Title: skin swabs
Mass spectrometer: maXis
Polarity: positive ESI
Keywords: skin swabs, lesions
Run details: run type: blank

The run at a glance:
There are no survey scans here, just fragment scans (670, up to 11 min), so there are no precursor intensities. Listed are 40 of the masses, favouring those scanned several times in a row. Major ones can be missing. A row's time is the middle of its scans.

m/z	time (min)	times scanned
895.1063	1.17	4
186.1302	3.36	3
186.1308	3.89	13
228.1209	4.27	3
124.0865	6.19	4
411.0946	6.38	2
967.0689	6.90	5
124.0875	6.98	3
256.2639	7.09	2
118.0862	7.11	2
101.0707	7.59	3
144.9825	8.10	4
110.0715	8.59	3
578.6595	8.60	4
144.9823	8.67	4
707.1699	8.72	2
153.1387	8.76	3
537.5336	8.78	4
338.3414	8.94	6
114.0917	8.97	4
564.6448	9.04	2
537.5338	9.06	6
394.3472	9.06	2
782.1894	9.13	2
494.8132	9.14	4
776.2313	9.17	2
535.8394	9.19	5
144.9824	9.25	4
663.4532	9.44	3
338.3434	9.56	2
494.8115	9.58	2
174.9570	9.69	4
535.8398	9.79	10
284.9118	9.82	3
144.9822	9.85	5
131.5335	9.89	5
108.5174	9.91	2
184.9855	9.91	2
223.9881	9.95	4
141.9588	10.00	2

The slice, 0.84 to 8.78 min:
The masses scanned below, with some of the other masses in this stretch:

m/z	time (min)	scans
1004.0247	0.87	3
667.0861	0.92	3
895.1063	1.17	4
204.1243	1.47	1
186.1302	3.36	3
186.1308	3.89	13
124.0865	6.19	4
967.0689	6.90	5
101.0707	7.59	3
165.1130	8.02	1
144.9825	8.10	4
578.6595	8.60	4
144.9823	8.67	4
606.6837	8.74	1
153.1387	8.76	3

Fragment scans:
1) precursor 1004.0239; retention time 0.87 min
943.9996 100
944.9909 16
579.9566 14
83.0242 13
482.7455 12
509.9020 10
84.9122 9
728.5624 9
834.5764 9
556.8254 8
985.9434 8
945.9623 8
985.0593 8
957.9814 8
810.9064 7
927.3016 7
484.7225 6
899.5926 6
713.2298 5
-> Losses from the precursor: C2H4O2 to 943.9996. Fragments with one fitting formula: 83.0242 C3H3N2O+.

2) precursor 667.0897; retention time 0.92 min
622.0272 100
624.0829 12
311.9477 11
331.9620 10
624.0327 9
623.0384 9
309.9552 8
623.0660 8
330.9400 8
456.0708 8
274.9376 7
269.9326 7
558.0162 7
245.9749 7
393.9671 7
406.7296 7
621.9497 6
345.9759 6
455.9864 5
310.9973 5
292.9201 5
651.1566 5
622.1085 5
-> Losses from the precursor: HNCO to 624.0829, C2H7N to 622.0272.

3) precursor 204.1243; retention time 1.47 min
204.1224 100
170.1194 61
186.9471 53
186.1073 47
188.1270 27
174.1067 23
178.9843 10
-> Tentative composition C9H18NO4+. A better scan would help confirm this. Some main peaks are unassigned, so the spectrum may be mixed.

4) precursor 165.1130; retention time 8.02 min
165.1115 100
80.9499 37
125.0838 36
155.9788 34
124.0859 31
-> Tentative composition C8H13N4+. Another ion of the same compound would help confirm this.

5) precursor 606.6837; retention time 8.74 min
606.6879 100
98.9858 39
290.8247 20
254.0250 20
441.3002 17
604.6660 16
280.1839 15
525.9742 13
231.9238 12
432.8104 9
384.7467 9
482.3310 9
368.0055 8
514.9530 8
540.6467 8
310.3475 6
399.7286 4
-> Tentative composition C42H88N+. A better scan would help confirm this. Some main peaks are unassigned, so the spectrum may be mixed.

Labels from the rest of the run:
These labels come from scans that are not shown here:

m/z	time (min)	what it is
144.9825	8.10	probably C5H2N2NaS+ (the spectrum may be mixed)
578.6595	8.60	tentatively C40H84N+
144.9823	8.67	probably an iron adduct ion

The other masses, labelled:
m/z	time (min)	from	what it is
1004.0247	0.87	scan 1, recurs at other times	unassigned (perhaps background, or a peak's tail)
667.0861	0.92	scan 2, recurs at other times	unassigned (perhaps background, or a peak's tail)
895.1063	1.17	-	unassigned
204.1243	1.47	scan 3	tentatively C9H18NO4+ (the spectrum may be mixed)
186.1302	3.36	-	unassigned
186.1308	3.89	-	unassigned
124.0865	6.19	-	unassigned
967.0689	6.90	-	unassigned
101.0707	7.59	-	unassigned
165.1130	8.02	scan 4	tentatively C8H13N4+
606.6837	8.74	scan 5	tentatively C42H88N+ (the spectrum may be mixed)
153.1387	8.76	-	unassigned